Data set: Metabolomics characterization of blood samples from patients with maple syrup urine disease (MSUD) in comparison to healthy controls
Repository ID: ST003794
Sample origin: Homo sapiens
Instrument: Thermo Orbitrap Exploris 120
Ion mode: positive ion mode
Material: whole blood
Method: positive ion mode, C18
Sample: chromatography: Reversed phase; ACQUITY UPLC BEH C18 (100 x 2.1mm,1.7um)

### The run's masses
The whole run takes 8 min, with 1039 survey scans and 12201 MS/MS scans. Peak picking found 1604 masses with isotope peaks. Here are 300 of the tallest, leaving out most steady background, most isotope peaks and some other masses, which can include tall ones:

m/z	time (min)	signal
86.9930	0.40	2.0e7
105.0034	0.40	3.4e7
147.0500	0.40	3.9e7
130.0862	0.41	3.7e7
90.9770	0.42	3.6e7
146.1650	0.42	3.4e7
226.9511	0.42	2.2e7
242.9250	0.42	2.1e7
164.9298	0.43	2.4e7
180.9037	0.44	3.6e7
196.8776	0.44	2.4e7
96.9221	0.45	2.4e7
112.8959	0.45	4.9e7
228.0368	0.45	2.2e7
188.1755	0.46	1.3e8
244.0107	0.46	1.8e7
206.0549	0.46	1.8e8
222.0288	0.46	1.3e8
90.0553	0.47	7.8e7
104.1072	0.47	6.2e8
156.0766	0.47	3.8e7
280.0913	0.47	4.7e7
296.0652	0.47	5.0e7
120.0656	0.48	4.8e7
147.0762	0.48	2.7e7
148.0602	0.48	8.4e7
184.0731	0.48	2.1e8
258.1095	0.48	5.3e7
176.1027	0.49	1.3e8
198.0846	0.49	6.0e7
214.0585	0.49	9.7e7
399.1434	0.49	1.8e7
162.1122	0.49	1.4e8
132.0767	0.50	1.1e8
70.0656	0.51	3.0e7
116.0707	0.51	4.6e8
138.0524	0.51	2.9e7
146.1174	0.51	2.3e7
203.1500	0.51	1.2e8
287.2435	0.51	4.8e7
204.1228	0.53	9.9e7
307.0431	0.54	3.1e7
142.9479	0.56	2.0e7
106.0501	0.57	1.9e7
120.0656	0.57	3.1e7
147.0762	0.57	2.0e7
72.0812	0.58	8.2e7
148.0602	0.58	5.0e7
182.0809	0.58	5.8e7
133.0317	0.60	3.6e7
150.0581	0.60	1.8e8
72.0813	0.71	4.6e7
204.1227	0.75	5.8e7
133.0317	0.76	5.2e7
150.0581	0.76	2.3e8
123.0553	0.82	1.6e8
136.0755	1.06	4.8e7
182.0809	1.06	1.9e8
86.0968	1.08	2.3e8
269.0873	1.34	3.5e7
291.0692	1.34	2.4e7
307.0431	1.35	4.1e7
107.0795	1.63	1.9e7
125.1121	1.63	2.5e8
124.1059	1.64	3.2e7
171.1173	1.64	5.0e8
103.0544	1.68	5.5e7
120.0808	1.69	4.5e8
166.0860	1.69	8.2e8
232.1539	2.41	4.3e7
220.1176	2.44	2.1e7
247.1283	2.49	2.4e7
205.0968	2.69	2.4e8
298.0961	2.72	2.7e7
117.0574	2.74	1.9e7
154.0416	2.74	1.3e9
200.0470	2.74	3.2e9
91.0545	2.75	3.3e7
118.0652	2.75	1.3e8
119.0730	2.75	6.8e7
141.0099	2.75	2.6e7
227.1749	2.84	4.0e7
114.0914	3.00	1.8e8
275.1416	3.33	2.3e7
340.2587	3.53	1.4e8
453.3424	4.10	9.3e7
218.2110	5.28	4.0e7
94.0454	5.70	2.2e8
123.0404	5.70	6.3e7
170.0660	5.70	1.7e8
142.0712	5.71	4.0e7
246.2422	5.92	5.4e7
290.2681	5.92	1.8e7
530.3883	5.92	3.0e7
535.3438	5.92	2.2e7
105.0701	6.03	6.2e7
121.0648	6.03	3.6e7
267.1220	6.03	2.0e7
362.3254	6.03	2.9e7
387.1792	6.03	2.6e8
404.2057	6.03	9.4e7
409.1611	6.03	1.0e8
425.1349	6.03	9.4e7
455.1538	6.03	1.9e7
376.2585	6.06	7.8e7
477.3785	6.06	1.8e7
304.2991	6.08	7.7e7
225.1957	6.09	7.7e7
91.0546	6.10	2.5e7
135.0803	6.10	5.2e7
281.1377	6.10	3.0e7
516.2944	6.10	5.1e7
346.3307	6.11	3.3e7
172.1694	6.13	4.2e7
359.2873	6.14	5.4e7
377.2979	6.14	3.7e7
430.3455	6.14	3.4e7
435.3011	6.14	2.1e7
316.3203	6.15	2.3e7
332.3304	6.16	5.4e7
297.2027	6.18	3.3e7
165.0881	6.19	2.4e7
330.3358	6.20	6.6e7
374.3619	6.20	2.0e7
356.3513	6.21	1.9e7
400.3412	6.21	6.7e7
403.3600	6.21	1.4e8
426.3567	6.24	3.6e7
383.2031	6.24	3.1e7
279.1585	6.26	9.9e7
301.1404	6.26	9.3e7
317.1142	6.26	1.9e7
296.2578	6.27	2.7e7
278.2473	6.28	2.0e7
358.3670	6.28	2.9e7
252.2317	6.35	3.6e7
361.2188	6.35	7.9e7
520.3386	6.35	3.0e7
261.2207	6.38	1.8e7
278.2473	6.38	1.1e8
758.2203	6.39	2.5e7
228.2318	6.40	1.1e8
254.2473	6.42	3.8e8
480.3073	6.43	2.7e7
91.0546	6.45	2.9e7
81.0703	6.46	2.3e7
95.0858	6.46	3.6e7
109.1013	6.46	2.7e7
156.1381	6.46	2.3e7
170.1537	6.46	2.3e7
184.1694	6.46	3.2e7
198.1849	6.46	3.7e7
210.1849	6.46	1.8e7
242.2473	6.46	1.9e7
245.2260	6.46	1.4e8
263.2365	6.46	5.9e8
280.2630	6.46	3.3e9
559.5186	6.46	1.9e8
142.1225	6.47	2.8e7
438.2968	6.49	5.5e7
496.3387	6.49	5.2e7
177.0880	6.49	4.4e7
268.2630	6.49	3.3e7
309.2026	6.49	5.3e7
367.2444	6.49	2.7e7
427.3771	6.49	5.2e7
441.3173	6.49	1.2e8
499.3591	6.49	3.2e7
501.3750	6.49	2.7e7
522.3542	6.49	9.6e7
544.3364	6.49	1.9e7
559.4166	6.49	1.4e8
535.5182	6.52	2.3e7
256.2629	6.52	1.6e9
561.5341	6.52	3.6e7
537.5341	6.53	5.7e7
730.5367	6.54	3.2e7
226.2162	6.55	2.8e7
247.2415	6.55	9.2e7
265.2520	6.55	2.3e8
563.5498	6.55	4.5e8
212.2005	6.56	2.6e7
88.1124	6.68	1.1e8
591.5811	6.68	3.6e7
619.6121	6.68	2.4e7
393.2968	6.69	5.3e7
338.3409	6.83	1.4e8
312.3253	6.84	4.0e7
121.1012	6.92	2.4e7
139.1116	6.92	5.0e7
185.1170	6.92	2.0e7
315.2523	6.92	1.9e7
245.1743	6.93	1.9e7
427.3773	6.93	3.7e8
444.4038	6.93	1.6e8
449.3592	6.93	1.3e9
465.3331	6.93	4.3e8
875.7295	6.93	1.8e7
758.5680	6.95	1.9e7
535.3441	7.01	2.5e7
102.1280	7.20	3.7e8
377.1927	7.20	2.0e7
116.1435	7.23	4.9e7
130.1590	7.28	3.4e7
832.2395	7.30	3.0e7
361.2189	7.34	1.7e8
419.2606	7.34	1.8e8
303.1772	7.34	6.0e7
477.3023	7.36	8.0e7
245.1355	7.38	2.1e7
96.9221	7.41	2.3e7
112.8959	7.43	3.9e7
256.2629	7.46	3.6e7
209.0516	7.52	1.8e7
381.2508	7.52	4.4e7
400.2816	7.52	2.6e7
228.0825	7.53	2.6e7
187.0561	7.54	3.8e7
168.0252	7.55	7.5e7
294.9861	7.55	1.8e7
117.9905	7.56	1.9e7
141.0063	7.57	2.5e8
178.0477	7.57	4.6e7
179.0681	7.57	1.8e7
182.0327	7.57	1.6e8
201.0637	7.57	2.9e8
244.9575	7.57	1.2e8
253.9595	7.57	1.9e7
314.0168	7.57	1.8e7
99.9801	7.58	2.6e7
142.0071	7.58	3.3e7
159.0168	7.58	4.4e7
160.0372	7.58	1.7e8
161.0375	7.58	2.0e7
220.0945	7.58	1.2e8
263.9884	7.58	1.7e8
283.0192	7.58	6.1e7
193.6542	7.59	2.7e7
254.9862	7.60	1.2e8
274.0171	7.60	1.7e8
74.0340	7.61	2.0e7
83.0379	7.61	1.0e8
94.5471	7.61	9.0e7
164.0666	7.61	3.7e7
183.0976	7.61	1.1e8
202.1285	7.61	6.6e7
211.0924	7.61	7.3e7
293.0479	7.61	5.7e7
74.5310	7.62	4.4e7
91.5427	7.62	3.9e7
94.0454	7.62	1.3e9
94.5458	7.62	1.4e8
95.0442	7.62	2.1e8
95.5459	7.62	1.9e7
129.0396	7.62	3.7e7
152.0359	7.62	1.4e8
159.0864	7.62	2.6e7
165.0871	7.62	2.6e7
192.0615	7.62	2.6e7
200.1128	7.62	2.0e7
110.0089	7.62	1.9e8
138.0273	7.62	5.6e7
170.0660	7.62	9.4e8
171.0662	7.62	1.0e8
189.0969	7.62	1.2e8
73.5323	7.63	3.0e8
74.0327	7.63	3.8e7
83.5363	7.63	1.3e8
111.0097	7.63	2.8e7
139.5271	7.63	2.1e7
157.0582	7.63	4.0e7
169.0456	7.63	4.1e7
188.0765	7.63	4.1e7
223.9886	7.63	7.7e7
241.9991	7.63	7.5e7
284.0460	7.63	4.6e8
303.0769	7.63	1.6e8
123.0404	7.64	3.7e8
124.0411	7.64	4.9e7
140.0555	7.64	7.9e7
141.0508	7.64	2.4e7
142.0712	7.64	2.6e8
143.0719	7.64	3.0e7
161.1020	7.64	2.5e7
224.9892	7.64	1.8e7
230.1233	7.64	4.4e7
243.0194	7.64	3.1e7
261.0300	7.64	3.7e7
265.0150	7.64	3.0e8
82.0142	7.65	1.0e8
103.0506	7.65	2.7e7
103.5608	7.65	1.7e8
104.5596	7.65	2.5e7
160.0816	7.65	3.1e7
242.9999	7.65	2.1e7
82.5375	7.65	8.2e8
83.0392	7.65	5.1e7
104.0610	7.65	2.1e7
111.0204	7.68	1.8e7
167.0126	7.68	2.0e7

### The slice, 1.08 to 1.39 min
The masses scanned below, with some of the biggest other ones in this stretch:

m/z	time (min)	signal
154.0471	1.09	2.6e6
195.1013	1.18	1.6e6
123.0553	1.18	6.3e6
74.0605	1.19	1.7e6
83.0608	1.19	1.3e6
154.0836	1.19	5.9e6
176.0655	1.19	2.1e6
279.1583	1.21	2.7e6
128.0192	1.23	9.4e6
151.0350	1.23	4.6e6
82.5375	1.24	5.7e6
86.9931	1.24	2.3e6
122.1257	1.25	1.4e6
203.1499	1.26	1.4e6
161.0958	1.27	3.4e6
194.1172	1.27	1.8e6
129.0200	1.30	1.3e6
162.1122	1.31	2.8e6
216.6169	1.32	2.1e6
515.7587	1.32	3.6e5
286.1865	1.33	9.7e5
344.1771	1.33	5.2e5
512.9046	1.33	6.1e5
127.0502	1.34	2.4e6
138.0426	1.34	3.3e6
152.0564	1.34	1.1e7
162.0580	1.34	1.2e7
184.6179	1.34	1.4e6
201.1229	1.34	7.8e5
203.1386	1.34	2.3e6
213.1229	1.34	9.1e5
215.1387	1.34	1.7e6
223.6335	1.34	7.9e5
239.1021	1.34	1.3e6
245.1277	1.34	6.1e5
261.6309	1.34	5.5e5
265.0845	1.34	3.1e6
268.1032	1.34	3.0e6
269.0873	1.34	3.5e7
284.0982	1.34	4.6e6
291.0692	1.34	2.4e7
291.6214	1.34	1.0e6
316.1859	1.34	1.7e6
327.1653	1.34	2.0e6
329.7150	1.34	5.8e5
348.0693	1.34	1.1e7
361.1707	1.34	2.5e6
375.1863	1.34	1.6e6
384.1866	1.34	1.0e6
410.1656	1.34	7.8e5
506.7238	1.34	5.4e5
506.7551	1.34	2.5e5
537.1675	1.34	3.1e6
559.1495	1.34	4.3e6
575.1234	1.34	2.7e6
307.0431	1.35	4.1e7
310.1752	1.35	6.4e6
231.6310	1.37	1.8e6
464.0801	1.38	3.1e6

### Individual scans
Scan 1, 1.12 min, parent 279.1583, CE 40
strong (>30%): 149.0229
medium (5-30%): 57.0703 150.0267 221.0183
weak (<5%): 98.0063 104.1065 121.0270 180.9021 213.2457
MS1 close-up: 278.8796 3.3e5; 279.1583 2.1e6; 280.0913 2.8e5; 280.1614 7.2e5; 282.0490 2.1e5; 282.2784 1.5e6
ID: Tentatively Dibutyl phthalate, CCCCOC(=O)c1ccccc1C(=O)OCCCC or a related isomer (C16H22O4, [M+H]+). Likely class: Benzene and substituted derivatives.
Peak formulas, by exact mass:
149.0229 = C8H5O3+
57.0703 = C4H9+

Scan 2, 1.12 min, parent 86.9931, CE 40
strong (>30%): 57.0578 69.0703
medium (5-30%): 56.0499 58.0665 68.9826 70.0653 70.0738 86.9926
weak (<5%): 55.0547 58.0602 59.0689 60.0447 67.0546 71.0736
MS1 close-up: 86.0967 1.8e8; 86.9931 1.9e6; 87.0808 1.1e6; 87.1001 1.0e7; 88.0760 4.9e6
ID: Unassigned. The spectrum may be mixed.

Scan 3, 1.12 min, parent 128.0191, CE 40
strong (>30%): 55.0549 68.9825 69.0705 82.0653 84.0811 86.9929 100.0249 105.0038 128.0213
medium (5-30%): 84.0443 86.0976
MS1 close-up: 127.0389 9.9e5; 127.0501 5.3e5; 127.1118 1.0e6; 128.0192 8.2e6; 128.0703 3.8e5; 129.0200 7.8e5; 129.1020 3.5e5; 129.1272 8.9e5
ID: Probably not a sample metabolite as such: magnesium adduct ion, MgC3H6NO3+.

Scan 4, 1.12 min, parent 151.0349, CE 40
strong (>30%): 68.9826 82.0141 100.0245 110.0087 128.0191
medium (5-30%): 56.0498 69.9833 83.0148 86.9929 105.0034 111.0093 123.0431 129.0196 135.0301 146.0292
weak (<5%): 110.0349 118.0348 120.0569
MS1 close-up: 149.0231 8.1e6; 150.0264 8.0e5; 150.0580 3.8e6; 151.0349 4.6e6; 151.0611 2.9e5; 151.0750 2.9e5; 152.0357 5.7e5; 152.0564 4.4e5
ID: Probably not a sample metabolite as such: magnesium adduct ion, MgC5H7N2O2+.

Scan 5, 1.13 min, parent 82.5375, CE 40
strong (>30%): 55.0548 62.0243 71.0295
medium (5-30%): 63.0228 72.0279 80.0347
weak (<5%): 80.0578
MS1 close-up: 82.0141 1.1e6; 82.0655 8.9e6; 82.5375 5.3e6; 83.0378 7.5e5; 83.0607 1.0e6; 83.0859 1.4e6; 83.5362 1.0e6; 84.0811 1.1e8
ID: Unknown. The spectrum may be mixed.

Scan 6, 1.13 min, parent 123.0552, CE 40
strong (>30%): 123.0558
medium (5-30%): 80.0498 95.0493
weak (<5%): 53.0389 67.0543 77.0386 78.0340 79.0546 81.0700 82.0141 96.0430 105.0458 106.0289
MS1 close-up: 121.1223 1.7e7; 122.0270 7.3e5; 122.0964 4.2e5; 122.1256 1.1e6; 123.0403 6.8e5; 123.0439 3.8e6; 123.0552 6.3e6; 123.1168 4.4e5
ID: The ion is C6H7N2O+.

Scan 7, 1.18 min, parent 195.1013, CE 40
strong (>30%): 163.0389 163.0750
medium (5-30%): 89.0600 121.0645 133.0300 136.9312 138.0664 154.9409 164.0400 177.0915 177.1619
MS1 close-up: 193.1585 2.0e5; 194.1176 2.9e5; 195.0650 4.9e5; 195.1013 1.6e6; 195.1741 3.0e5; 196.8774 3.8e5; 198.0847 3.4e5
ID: Ion C11H15O3+, likely [M+H]+ of C11H14O3; structure open.

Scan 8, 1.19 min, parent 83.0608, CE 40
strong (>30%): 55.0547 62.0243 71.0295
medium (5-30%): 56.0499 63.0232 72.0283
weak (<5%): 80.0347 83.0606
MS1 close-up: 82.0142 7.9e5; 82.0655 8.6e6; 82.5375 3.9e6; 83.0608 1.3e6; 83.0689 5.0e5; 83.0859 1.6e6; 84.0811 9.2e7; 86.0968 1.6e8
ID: Low-mass fragments fit 56.0499 C3H6N+, 55.0547 C4H7+. The spectrum may be mixed.

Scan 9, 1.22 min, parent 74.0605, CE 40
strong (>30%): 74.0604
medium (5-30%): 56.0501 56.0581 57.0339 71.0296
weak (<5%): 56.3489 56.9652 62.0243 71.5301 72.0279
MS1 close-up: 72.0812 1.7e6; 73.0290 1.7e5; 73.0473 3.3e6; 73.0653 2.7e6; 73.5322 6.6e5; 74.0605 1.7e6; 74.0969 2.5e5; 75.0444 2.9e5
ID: Ion C3H8NO+, likely [M+H]+ of C3H7NO; structure open.

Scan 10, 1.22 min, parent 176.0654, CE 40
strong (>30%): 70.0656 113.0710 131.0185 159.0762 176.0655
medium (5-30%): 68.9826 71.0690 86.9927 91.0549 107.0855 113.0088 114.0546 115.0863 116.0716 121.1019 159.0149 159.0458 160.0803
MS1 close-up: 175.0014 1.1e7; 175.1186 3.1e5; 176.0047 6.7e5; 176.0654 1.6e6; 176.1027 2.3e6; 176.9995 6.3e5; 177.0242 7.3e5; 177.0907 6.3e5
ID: Low-mass fragments fit 113.0710 C5H9N2O+. The spectrum may be mixed.

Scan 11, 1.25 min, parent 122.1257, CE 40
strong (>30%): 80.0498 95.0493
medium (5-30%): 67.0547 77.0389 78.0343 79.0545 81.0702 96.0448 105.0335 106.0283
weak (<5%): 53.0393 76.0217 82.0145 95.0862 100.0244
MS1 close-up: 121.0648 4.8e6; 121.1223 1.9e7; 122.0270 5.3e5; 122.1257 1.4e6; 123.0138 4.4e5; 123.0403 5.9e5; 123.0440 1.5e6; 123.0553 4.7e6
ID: No confident match or formula.

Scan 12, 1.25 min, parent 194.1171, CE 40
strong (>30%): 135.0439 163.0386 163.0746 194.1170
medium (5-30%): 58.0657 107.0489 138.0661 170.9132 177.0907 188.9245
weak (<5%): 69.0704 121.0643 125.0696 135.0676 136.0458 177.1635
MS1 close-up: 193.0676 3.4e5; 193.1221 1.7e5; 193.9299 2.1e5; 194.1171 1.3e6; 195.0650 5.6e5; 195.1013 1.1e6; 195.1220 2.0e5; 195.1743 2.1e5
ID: Ion C11H16NO2+, likely [M+H]+ of C11H15NO2; structure open.
Peak formulas, by exact mass:
194.1170 = C11H16NO2+ precursor
177.0907 = C11H13O2+
163.0746 = C10H11O2+
135.0439 = C8H7O2+
121.0643 = C8H9O+
107.0489 = C7H7O+
58.0657 = C3H8N+
Ranked candidates for C11H15NO2 [M+H]+:
3,4-Methylenedioxy-N-methylamphetamine (MDMA), CNC(C)Cc1ccc2c(c1)OCO2 12%
n-methylsalsolinol, CC1c2cc(O)c(O)cc2CCN1C 5%
4-[2-(methylamino)propyl]benzoic acid, CNC(C)Cc1ccc(C(=O)O)cc1 4%
not listed 79%

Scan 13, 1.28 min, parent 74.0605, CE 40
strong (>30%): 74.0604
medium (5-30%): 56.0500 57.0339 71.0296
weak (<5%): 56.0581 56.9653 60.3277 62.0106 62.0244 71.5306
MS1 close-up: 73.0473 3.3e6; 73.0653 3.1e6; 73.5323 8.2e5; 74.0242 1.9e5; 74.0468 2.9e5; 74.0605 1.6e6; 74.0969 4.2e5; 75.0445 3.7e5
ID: Ion C3H8NO+, likely [M+H]+ of C3H7NO; structure open. The spectrum may be mixed.

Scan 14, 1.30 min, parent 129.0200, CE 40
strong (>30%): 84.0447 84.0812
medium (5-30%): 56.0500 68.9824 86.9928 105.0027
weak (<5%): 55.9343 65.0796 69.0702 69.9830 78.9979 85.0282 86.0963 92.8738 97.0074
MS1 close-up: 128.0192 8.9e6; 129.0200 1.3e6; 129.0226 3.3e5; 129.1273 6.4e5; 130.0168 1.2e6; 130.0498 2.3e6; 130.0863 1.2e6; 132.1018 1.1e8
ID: No confident match or formula. The spectrum may be mixed.

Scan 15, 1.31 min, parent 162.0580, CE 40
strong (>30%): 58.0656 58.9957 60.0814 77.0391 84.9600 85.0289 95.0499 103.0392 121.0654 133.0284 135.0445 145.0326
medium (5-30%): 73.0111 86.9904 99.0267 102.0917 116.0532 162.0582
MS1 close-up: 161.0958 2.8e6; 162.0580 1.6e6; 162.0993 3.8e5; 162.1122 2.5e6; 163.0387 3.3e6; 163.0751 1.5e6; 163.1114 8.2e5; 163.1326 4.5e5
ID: Tentative composition C6H12NO2S+. The spectrum may be mixed.
Peak formulas, by exact mass:
162.0582 = C6H12NO2S+ precursor
145.0326 = C6H9O2S+
116.0532 = C5H10NS+
102.0917 = C5H12NO+
99.0267 = C5H7S+
95.0499 = C6H7O+
86.9904 = C3H3OS+
85.0289 = C4H5O2+
77.0391 = C6H5+
73.0111 = C3H5S+
60.0814 = C3H10N+
58.9957 = C2H3S+
58.0656 = C3H8N+
Ranked candidates for C6H11NO2S [M+H]+:
CC1(C)NC(C(=O)O)CS1 15%
S-1-Propenyl-cysteine, CC=CSCC(N)C(=O)O 6%
2-ethyl-1,3-thiazolidine-4-carboxylic acid, CCC1NC(C(=O)O)CS1 5%
not listed 74%

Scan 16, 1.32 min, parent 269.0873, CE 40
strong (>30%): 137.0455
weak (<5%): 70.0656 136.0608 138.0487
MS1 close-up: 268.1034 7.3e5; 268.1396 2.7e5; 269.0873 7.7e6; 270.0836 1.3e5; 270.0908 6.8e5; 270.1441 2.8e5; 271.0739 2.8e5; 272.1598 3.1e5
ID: Inosine, O=c1nc[nH]c2c1ncn2C1OC(CO)C(O)C1O; C10H12N4O5, [M+H]+. No standard was run. Likely class: Purine nucleosides.
Peak formulas, by exact mass:
137.0455 = C5H5N4O+ (*n1cnc2c(=O)nc[nH]c21)
Ranked candidates for C10H12N4O5 [M+H]+:
Inosine, O=c1nc[nH]c2c1ncn2C1OC(CO)C(O)C1O 91%
not listed 9%

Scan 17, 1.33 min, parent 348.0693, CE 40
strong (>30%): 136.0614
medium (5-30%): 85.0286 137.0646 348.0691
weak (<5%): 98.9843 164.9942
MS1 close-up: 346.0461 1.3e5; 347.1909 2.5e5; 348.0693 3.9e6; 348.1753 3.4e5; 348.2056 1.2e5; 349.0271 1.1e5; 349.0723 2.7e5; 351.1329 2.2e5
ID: Likely adenosine 5'-monophosphate, Nc1ncnc2c1ncn2C1OC(COP(=O)(O)O)C(O)C1O (C10H14N5O7P, [M+H]+). Likely class: Purine nucleotides.
Peak formulas, by exact mass:
348.0691 = C10H15N5O7P+ precursor
85.0286 = C4H5O2+
Ranked candidates for C10H14N5O7P [M+H]+:
adenosine 5'-monophosphate, Nc1ncnc2c1ncn2C1OC(COP(=O)(O)O)C(O)C1O 78%
2'-Adenylic acid, Nc1ncnc2c1ncn2C1OC(CO)C(O)C1OP(=O)(O)O 5%
3'-AMP, Nc1ncnc2c1ncn2C1OC(CO)C(OP(=O)(O)O)C1O 4%
7-(5-O-phosphono-ribofuranosyl)-7H-purin-2-amine, N=c1nc2ncn(C3OC(COP(=O)(O)O)C(O)C3O)c2c[nH]1 3%
not listed 10%

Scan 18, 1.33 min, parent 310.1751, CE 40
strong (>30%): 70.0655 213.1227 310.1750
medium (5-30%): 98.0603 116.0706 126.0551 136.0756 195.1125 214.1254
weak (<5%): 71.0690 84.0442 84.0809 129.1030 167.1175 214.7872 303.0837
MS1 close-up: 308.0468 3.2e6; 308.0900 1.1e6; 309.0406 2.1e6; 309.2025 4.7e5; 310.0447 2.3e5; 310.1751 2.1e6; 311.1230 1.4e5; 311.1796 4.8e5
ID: [M+H]+ of C15H23N3O4; probably Pro-Pro-Pro, O=C(O)C1CCCN1C(=O)C1CCCN1C(=O)C1CCCN1 or a near isomer. Likely class: Polypeptides.
Peak formulas, by exact mass:
310.1750 = C15H24N3O4+ precursor
213.1227 = C10H17N2O3+
195.1125 = C10H15N2O2+
136.0756 = C8H10NO+
126.0551 = C6H8NO2+
116.0706 = C5H10NO2+
98.0603 = C5H8NO+
84.0442 = C4H6NO+
70.0655 = C4H8N+

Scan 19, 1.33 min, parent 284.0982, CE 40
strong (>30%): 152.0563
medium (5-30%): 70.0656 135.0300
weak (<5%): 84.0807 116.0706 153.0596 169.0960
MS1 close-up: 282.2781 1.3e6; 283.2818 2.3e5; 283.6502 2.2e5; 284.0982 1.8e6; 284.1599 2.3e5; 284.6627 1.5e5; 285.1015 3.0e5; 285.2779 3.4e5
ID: Tentatively Guanosine, Nc1nc2c(ncn2C2OC(CO)C(O)C2O)c(=O)[nH]1 (C10H13N5O5, [M+H]+). Likely class: Purine nucleosides.
Peak formulas, by exact mass:
152.0563 = C5H6N5O+
135.0300 = C5H3N4O+
70.0656 = C4H8N+
Ranked candidates for C10H13N5O5 [M+H]+:
Guanosine, Nc1nc2c(ncn2C2OC(CO)C(O)C2O)c(=O)[nH]1 66%
not listed 34%

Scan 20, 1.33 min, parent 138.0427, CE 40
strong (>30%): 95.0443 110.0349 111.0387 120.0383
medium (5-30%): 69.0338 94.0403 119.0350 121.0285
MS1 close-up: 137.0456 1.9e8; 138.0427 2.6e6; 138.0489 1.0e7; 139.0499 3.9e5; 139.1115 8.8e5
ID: Low-mass fragments fit 110.0349 C4H4N3O+, 94.0403 C4H4N3+, 69.0338 C4H5O+. The spectrum may be mixed.

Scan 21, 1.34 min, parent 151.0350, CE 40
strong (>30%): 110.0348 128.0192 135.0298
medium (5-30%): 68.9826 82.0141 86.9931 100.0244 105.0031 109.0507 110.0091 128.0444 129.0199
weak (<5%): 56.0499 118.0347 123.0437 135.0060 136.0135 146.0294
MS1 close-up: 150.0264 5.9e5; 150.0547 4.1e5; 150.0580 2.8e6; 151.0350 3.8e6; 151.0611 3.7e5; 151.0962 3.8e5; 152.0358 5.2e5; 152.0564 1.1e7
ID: Probably not a sample metabolite as such: magnesium adduct ion, MgC5H7N2O2+. This scan alone may not settle the call.

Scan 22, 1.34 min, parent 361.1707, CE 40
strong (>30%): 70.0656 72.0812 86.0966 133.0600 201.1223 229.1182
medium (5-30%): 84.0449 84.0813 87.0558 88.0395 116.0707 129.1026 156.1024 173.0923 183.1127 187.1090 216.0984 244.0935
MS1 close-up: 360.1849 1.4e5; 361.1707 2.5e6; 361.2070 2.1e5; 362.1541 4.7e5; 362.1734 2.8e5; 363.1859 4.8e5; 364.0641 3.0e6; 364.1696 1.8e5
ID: Ion C14H25N4O7+, likely [M+H]+ of C14H24N4O7; structure open.
Peak formulas, by exact mass:
244.0935 = C9H14N3O5+
229.1182 = C10H17N2O4+
216.0984 = C8H14N3O4+
183.1127 = C9H15N2O2+
173.0923 = C7H13N2O3+
156.1024 = C8H14NO2+
133.0600 = C4H9N2O3+
129.1026 = C6H13N2O+
116.0707 = C5H10NO2+
88.0395 = C3H6NO2+
87.0558 = C3H7N2O+
86.0966 = C5H12N+
84.0813 = C5H10N+
84.0449 = C4H6NO+
72.0812 = C4H10N+
70.0656 = C4H8N+

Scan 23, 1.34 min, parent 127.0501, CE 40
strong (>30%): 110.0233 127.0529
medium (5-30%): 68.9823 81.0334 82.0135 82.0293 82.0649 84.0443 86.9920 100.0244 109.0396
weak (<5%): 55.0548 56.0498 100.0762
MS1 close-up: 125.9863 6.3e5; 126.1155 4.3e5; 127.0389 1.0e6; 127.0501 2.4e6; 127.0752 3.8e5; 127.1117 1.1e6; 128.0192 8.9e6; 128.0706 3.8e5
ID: Losses from the precursor: NH3 to 110.0233, HNCO to 84.0443. Ranked ion formulas (unconfirmed): C5H7N2O2+, score 0.96. Top candidate: [M+H]+ of C5H6N2O2. Assuming C5H7N2O2+: assigned product ions: 110.0233 C5H4NO2+, 109.0396 C5H5N2O+, 84.0443 C4H6NO+, 82.0293 C4H4NO+, 56.0498 C3H6N+, 55.0548 C4H7+. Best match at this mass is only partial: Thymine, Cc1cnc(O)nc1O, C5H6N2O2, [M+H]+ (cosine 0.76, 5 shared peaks). The spectrum may be mixed.

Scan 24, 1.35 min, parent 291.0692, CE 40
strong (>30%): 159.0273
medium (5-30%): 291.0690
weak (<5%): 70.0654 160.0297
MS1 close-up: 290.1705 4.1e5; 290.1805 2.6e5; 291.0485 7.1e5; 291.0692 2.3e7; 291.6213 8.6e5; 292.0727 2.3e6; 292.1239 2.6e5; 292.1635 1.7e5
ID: Elutes with scan 16, and the two masses fit one molecule, C10H12N4O5, as [M+H]+ there and [M+Na]+ here. Likely Inosine, O=c1nc[nH]c2c1ncn2C1OC(CO)C(O)C1O (C10H12N4O5, [M+Na]+).
Peak formulas, by exact mass:
291.0690 = C10H12N4NaO5+ precursor
159.0273 = C5H4N4NaO+
Ranked candidates for C10H12N4O5 [M+Na]+:
Inosine, O=c1nc[nH]c2c1ncn2C1OC(CO)C(O)C1O 74%
Allopurinol riboside, OCC1OC(n2ncc3c(O)ncnc32)C(O)C1O 4%
not listed 22%

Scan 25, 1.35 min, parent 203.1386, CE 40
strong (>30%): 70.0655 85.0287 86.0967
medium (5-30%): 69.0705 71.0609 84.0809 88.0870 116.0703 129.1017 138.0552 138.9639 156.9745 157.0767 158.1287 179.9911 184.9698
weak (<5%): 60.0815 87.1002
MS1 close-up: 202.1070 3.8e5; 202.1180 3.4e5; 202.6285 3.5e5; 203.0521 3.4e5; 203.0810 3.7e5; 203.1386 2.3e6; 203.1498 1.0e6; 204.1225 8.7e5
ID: Ion C9H19N2O3+, likely [M+H]+ of C9H18N2O3; structure open. Likely class: Carboxylic acids and derivatives. The spectrum may be mixed.
Peak formulas, by exact mass:
129.1017 = C6H13N2O+
116.0703 = C5H10NO2+
86.0967 = C5H12N+
85.0287 = C4H5O2+
84.0809 = C5H10N+
71.0609 = C3H7N2+
70.0655 = C4H8N+
69.0705 = C5H9+
60.0815 = C3H10N+

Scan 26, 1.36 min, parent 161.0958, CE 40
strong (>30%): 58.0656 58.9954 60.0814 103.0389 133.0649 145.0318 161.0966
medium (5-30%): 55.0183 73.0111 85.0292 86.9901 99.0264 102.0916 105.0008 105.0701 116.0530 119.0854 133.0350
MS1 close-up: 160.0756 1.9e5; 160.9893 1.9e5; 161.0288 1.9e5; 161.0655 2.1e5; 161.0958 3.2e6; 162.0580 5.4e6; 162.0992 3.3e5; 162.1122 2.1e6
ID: Tentative composition C11H13O+. Much of the strong signal is not assigned to this ion.

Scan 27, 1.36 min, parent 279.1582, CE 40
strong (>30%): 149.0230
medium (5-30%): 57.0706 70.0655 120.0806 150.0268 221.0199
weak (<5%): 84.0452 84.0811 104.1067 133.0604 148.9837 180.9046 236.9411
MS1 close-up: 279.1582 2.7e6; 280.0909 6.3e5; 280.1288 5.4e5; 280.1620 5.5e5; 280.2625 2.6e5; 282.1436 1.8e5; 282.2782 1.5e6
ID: Low-mass fragments fit 149.0230 C8H5O3+, 120.0806 C8H10N+, 70.0655 C4H8N+. Often a marker: 149.0230 (phthalate); isomers are possible. Ranked ion formulas (unconfirmed): C16H23O4+, score 0.14. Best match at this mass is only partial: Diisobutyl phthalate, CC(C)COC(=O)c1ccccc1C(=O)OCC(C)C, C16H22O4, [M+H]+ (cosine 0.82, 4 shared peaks).

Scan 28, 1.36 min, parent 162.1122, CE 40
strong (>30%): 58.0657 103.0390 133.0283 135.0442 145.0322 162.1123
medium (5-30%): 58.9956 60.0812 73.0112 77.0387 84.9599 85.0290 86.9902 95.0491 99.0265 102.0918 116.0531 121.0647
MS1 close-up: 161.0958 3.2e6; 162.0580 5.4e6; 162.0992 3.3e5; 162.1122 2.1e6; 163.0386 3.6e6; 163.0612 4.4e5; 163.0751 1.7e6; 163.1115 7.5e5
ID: The ion is C7H16NO3+. The spectrum may be mixed.

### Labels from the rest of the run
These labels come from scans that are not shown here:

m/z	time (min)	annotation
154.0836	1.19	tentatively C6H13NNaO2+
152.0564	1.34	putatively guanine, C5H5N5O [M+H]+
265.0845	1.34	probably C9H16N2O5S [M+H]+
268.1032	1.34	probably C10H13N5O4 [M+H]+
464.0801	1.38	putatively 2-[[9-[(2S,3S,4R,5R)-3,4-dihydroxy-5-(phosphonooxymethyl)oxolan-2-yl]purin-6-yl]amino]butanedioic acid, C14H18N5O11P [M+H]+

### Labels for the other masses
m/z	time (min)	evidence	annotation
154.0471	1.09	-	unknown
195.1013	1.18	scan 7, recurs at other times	probably C11H14O3 [M+H]+ (perhaps background, or a peak's tail)
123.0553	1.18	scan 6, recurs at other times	probably C6H7N2O+ (perhaps background, or a peak's tail)
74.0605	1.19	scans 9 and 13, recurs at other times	probably C3H7NO [M+H]+ (perhaps background, or a peak's tail)
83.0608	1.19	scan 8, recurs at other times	unknown (perhaps background, or a peak's tail)
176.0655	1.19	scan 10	unknown
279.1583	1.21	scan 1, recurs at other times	tentatively Dibutyl phthalate or an isomer, C16H22O4 [M+H]+, usually a lab contaminant (perhaps background, or a peak's tail)
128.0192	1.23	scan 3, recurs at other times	probably a magnesium adduct ion (perhaps background, or a peak's tail)
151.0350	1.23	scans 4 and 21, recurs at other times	probably a magnesium adduct ion (perhaps background, or a peak's tail)
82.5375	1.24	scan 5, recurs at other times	unknown (perhaps background, or a peak's tail)
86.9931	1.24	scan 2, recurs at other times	unknown (perhaps background, or a peak's tail)
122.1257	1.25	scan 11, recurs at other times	unknown (perhaps background, or a peak's tail)
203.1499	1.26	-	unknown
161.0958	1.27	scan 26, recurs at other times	tentatively C11H13O+ (the spectrum may be mixed) (perhaps background, or a peak's tail)
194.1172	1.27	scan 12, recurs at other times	probably C11H15NO2 [M+H]+ (perhaps background, or a peak's tail)
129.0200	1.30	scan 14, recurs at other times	unknown (perhaps background, or a peak's tail)
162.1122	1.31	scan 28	probably C7H16NO3+ (the spectrum may be mixed)
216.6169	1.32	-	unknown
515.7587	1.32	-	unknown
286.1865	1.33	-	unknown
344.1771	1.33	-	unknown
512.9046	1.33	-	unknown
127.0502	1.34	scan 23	unknown
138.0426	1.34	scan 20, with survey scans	probably an isotope peak of 137.0456
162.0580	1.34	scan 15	tentatively C6H12NO2S+ (the spectrum may be mixed)
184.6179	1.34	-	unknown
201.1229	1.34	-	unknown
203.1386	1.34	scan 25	probably C9H18N2O3 [M+H]+ (the spectrum may be mixed)
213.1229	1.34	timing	probably an in-source fragment of the molecule that gives 310.1752 (likely Pro-Pro-Pro or an isomer)
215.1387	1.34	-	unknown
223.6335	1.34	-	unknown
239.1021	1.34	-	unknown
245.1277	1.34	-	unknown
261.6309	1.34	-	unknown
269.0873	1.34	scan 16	Inosine, C10H12N4O5 [M+H]+
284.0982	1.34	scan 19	tentatively Guanosine, C10H13N5O5 [M+H]+
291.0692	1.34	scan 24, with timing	probably [M+Na]+ of the molecule that gives 269.0873 (Inosine)
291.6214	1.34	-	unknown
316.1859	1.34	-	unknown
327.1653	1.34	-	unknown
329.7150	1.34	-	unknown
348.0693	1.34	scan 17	likely adenosine 5'-monophosphate, C10H14N5O7P [M+H]+
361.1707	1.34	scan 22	probably C14H24N4O7 [M+H]+
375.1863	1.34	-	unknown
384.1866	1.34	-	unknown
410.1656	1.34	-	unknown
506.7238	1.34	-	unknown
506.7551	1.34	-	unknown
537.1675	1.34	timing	probably [2M+H]+ of the molecule that gives 269.0873 (Inosine)
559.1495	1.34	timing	probably [2M+Na]+ of the molecule that gives 269.0873 (Inosine)
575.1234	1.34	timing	probably [2M+K]+ of the molecule that gives 269.0873 (Inosine)
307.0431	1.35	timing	probably [M+K]+ of the molecule that gives 269.0873 (Inosine)
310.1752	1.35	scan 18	likely Pro-Pro-Pro or an isomer, C15H23N3O4 [M+H]+
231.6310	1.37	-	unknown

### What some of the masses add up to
- At 1.34 min, 6 masses probably come from one molecule, Inosine (C10H12N4O5): 269.0873 [M+H]+, 291.0692 [M+Na]+, 307.0431 [M+K]+, 537.1675 [2M+H]+, 559.1495 [2M+Na]+ and 575.1234 [2M+K]+.
- At 1.35 min, 2 masses probably come from one molecule, likely Pro-Pro-Pro or an isomer (C15H23N3O4): 310.1752 [M+H]+ and 213.1229 fragment.